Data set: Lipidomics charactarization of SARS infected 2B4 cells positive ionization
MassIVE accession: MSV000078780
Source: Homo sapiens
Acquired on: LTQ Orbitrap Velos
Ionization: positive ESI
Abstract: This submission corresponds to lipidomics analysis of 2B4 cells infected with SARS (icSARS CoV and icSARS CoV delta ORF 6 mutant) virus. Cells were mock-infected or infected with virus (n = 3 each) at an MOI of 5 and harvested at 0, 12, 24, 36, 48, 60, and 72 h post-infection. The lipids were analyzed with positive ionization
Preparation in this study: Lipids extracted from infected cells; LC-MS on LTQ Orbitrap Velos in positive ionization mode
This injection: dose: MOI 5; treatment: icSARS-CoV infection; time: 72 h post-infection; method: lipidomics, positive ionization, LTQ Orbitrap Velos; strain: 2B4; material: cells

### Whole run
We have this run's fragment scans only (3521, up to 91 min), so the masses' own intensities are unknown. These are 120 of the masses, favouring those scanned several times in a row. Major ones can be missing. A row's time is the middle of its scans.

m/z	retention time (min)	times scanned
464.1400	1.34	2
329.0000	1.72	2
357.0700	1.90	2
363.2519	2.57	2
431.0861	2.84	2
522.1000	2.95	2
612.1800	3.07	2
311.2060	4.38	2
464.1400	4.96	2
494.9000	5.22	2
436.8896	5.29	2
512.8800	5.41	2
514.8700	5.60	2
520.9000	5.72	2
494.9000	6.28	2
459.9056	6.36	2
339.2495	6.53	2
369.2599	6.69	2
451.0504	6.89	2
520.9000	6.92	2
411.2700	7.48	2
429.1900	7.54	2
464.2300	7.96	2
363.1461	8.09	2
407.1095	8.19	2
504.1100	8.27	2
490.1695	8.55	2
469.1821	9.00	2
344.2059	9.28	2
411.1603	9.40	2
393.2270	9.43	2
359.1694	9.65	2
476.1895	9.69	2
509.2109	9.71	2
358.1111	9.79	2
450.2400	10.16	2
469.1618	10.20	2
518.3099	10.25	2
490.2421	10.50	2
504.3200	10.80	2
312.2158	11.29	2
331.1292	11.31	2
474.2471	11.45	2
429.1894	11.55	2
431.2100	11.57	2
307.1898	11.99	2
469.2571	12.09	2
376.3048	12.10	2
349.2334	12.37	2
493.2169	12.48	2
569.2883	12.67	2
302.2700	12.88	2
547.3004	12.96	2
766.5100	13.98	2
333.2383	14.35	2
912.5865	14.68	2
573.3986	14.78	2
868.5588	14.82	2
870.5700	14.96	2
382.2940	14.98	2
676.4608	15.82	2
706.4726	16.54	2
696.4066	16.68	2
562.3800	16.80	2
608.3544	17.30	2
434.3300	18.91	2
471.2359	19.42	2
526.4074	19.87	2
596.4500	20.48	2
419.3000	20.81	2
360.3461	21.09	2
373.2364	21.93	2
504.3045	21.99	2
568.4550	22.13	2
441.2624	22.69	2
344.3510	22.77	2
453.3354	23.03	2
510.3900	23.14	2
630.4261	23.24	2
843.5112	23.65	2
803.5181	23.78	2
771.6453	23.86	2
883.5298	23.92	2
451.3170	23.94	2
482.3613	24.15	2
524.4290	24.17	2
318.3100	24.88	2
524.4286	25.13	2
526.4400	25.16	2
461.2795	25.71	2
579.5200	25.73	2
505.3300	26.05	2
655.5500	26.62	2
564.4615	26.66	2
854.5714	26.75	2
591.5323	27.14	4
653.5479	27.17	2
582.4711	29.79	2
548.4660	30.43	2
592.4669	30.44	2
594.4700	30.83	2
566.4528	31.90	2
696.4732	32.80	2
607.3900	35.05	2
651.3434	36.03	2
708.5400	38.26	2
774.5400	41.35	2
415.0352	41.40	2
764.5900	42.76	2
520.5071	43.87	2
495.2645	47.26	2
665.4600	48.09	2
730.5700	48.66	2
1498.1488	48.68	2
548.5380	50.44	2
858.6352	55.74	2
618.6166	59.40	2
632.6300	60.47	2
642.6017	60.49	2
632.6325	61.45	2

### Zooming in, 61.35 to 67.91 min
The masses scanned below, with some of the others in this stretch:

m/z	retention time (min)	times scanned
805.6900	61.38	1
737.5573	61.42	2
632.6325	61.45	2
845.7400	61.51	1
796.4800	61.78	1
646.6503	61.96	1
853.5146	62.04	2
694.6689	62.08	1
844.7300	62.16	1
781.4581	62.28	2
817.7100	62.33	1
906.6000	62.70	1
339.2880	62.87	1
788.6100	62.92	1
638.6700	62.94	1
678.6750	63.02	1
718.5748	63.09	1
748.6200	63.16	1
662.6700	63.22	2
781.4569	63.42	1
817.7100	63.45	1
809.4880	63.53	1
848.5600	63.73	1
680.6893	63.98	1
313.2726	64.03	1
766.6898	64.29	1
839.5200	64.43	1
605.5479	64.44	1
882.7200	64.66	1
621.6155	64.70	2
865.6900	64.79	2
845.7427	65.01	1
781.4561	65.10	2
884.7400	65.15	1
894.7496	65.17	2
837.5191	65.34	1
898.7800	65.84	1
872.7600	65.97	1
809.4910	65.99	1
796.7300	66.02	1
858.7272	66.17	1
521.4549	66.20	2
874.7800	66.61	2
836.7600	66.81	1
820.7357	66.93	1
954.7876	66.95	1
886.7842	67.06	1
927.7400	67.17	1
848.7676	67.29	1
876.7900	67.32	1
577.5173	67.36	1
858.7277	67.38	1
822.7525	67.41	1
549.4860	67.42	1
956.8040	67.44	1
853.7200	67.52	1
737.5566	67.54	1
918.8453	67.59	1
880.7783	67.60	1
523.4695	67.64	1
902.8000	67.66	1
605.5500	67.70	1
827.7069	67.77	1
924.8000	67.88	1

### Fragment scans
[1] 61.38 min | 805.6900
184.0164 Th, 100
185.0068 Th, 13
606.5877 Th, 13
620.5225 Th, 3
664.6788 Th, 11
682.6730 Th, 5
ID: Tentatively the lipid PE O-41:0 (C46H94NO7P, [M+H]+). What was isolated is the M+1 isotope of that ion. Estimated probability 0.59.

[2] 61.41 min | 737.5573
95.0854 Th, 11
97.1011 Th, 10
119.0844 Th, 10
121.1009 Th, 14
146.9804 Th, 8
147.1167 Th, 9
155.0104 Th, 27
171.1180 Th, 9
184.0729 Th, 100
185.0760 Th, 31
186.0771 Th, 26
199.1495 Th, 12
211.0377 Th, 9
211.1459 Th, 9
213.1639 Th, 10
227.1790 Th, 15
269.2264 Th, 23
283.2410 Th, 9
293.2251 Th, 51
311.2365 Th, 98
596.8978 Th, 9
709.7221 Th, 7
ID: Tentatively the lipid SM 37:5;O2 (C42H77N2O6P, [M+H]+). A better scan would help confirm this. Estimated probability 0.65.
Annotated peaks: m/z 95.0854 C7H11+ | m/z 97.1011 C7H13+ | m/z 119.0844 C9H11+ | m/z 121.1009 C9H13+ | m/z 147.1167 C11H15+ | m/z 155.0104 C3H8O5P+ | m/z 184.0729 C5H15NO4P+ | m/z 211.0377 C13H7O3+ | m/z 211.1459 C9H24O3P+ | m/z 213.1639 C16H21+ | m/z 227.1790 C17H23+ | m/z 269.2264 C20H29+ | m/z 283.2410 C21H31+ | m/z 311.2365 C22H31O+

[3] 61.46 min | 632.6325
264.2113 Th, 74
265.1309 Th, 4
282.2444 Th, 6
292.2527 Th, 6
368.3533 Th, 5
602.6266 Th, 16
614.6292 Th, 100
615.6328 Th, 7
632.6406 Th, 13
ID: Best ion formula, uncertain: C42H82NO2+.

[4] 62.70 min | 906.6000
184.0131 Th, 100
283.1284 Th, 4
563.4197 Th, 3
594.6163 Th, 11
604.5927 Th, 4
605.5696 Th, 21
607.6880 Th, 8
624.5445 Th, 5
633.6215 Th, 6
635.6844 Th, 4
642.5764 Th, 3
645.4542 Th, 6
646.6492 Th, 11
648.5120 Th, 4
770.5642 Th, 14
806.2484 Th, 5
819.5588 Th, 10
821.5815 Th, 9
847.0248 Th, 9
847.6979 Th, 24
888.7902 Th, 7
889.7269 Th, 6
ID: Best ion formula, uncertain: C47H87NO13P+. What was isolated is the M+2 isotope of that ion. Estimated probability 0.58.

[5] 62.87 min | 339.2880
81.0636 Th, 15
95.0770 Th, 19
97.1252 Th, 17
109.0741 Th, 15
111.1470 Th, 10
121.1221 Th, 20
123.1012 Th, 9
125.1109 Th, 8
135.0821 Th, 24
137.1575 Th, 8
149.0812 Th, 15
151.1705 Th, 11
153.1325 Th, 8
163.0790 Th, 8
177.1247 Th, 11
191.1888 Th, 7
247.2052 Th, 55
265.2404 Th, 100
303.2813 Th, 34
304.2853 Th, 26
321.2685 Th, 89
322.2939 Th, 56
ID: Best ion formula, uncertain: C21H39O3+. A better scan would help confirm this. Much of the strong signal is not assigned to this ion.

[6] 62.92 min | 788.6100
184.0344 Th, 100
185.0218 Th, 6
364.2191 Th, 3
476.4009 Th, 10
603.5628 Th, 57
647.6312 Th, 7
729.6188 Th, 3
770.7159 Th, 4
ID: Best ion formula, uncertain: C44H87NO8P+. A better scan would help confirm this.

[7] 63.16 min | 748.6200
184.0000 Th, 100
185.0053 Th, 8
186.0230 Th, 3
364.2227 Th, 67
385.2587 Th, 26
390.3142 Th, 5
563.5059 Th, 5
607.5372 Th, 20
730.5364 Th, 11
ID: Tentatively the lipid PC O-34:0 (C42H86NO7P, [M+H]+). A better scan would help confirm this. Estimated probability 0.58.
Annotated peaks: m/z 184.0000 C3H7NO6P+ | m/z 364.2227 C17H35NO5P+

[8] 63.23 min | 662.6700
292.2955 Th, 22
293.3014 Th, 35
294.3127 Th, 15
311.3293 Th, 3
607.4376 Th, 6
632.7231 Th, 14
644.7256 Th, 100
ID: Best ion formula, uncertain: C44H86NO2+. What was isolated is the M+2 isotope of that ion.

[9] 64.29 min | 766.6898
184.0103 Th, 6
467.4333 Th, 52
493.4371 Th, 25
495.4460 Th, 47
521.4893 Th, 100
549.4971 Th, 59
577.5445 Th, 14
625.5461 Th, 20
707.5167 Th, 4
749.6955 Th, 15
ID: The ion is C47H92NO6+. Estimated probability 0.92. Likely class: Glycerolipids.
Annotated peaks: m/z 521.4893 C34H65O3+

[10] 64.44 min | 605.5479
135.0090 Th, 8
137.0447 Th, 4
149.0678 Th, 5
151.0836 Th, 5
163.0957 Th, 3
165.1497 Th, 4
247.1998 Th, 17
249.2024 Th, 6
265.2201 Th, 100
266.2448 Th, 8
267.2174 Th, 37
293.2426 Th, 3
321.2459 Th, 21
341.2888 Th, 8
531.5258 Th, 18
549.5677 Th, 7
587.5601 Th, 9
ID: The ion is C39H73O4+. A better scan would help confirm this.

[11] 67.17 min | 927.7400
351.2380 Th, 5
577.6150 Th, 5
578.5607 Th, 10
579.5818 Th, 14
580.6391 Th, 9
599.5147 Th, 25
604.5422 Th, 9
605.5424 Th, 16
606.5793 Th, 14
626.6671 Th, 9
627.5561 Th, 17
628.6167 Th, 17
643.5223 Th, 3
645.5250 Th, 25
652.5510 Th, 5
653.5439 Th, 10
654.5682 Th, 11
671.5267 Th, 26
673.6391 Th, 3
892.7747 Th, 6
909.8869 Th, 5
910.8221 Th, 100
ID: Best ion formula, uncertain: C61H99O6+.

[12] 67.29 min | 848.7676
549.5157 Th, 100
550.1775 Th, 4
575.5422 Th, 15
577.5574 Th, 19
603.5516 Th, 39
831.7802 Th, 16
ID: The ion is C53H102NO6+. A better scan would help confirm this.

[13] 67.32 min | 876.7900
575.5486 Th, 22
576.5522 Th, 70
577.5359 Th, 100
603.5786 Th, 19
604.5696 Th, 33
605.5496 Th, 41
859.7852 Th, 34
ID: Best ion formula, uncertain: C55H104NO6+. What was isolated is the M+2 isotope of that ion.

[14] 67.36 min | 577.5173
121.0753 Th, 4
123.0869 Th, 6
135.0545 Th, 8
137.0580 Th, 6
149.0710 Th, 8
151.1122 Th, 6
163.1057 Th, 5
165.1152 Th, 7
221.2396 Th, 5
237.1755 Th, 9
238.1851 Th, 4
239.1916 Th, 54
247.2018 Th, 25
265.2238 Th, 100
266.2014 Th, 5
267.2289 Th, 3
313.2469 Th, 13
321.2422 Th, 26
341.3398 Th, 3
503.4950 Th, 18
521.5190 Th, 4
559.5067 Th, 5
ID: The ion is C37H69O4+. A better scan would help confirm this.

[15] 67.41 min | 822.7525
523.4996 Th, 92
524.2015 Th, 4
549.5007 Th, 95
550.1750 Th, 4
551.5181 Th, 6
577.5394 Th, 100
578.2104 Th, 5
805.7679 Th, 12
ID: Best ion formula, uncertain: C51H100NO6+.

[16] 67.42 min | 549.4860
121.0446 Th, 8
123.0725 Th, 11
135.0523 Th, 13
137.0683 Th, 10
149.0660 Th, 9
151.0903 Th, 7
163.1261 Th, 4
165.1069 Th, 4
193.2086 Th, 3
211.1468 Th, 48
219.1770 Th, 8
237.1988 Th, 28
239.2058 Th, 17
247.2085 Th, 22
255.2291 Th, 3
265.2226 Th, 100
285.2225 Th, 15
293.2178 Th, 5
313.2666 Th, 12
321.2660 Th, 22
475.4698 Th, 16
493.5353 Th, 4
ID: The ion is C35H65O4+. A better scan would help confirm this.

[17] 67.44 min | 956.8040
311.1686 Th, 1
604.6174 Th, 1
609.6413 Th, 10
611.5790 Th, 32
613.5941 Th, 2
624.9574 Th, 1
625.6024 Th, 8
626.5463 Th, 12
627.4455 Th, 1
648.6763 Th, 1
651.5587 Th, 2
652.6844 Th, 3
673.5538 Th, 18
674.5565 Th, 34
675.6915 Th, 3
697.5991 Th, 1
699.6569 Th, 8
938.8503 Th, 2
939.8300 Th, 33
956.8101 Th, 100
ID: Best ion formula, uncertain: C63H106NO5+. A better scan would help confirm this.

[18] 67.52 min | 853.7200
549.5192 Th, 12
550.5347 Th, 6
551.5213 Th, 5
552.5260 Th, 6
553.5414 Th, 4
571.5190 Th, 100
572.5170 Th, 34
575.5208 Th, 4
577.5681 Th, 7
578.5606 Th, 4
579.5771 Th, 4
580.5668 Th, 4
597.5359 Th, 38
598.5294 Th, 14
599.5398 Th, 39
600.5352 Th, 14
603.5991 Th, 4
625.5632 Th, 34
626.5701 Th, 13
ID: The ion is C53H98NaO6+. A better scan would help confirm this.

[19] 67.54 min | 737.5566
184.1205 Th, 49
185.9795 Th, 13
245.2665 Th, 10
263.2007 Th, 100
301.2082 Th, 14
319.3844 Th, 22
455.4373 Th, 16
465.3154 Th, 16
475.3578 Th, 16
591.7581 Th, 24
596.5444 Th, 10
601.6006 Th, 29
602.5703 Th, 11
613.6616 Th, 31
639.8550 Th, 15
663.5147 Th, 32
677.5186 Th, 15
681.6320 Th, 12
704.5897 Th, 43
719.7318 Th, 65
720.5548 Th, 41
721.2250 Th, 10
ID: Best ion formula, uncertain: C42H78N2O6P+. A better scan would help confirm this.

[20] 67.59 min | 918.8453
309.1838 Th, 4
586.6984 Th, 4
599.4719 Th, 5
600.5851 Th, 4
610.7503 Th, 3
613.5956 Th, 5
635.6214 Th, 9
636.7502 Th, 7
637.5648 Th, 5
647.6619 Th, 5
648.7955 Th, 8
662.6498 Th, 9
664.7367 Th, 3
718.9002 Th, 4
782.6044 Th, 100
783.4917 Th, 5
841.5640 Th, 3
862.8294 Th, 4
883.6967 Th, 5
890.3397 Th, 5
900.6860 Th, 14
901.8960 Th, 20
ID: Best ion formula, uncertain: C58H112NO6+. Much of the strong signal is not assigned to this ion.

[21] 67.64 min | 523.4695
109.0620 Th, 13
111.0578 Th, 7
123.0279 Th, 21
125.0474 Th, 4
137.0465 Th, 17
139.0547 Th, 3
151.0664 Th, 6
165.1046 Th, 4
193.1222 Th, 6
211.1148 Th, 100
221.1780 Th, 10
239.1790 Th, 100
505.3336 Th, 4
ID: The ion is C33H63O4+. A better scan would help confirm this.

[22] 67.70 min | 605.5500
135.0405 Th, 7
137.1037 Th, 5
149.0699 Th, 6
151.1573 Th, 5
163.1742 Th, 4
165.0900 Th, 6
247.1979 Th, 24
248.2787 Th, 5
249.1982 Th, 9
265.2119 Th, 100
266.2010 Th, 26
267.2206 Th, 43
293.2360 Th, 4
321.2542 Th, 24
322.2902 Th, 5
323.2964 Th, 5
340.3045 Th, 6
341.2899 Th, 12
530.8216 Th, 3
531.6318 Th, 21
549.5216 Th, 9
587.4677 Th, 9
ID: The ion is C39H73O4+. A better scan would help confirm this.

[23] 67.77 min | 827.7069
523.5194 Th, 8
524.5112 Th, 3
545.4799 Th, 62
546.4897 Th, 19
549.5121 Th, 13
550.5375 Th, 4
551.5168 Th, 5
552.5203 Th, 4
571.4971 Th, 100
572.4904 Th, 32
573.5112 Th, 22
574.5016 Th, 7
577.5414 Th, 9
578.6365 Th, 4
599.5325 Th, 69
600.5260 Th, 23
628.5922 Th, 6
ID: The ion is C51H96NaO6+. A better scan would help confirm this.

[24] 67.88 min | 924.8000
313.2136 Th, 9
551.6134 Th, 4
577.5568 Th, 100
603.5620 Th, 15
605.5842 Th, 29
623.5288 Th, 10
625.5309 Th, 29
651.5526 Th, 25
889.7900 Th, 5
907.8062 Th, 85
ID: Best ion formula, uncertain: C59H106NO6+. Estimated probability 0.90. Likely class: Glycerolipids. A better scan would help confirm this.
Annotated peaks: m/z 605.5842 C40H77O3+ | m/z 623.5288 C41H69NO3+• | m/z 651.5526 C40H75O6+

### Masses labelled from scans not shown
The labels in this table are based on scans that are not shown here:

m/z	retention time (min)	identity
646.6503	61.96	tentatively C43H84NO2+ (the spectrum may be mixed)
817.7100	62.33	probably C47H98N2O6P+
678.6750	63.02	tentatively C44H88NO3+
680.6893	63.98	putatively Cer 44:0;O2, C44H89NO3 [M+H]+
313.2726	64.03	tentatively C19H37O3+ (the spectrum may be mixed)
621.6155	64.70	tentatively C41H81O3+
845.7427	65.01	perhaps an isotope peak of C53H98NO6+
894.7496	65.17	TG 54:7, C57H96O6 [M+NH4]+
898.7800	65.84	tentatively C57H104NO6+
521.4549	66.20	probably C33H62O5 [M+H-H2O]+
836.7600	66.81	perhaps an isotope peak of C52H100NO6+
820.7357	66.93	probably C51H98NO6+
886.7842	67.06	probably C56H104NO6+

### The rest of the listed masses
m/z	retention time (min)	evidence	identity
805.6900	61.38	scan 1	perhaps an isotope peak of C46H95NO7P+
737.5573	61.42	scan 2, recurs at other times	tentatively SM 37:5;O2, C42H77N2O6P [M+H]+ (perhaps background, or a peak's tail)
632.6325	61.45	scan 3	tentatively C42H82NO2+
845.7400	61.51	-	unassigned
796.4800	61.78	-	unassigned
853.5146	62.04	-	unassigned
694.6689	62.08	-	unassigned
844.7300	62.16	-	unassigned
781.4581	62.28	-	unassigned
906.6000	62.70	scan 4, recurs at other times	perhaps an isotope peak of C47H87NO13P+ (perhaps background, or a peak's tail)
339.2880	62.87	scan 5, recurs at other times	tentatively C21H39O3+ (the spectrum may be mixed) (perhaps background, or a peak's tail)
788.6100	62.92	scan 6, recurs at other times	tentatively C44H87NO8P+ (perhaps background, or a peak's tail)
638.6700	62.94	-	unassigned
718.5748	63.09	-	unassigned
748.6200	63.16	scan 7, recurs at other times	tentatively PC O-34:0, C42H86NO7P [M+H]+ (perhaps background, or a peak's tail)
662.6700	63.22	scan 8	perhaps an isotope peak of C44H86NO2+
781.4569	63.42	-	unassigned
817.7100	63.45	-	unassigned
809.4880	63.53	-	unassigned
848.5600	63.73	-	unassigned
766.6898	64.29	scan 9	C47H92NO6+
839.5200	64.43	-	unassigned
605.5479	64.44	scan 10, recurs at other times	probably C39H73O4+ (perhaps background, or a peak's tail)
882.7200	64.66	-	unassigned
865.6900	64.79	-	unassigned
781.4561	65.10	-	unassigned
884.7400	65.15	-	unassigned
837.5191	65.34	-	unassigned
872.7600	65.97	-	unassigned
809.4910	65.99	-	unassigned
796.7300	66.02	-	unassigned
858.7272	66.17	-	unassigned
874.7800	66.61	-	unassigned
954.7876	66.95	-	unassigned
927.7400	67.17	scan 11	tentatively C61H99O6+
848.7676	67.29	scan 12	probably C53H102NO6+
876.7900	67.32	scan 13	perhaps an isotope peak of C55H104NO6+
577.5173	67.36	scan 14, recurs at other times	probably C37H69O4+ (perhaps background, or a peak's tail)
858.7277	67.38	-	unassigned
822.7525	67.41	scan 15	tentatively C51H100NO6+
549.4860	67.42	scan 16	probably C35H65O4+
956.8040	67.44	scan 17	tentatively C63H106NO5+
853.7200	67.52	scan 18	probably C53H98NaO6+
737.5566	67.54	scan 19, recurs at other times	tentatively C42H78N2O6P+ (perhaps background, or a peak's tail)
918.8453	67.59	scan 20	tentatively C58H112NO6+ (the spectrum may be mixed)
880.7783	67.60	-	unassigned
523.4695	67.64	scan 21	probably C33H63O4+
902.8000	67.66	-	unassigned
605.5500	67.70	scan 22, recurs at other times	probably C39H73O4+ (perhaps background, or a peak's tail)
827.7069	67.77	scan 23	probably C51H96NaO6+
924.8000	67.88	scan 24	tentatively C59H106NO6+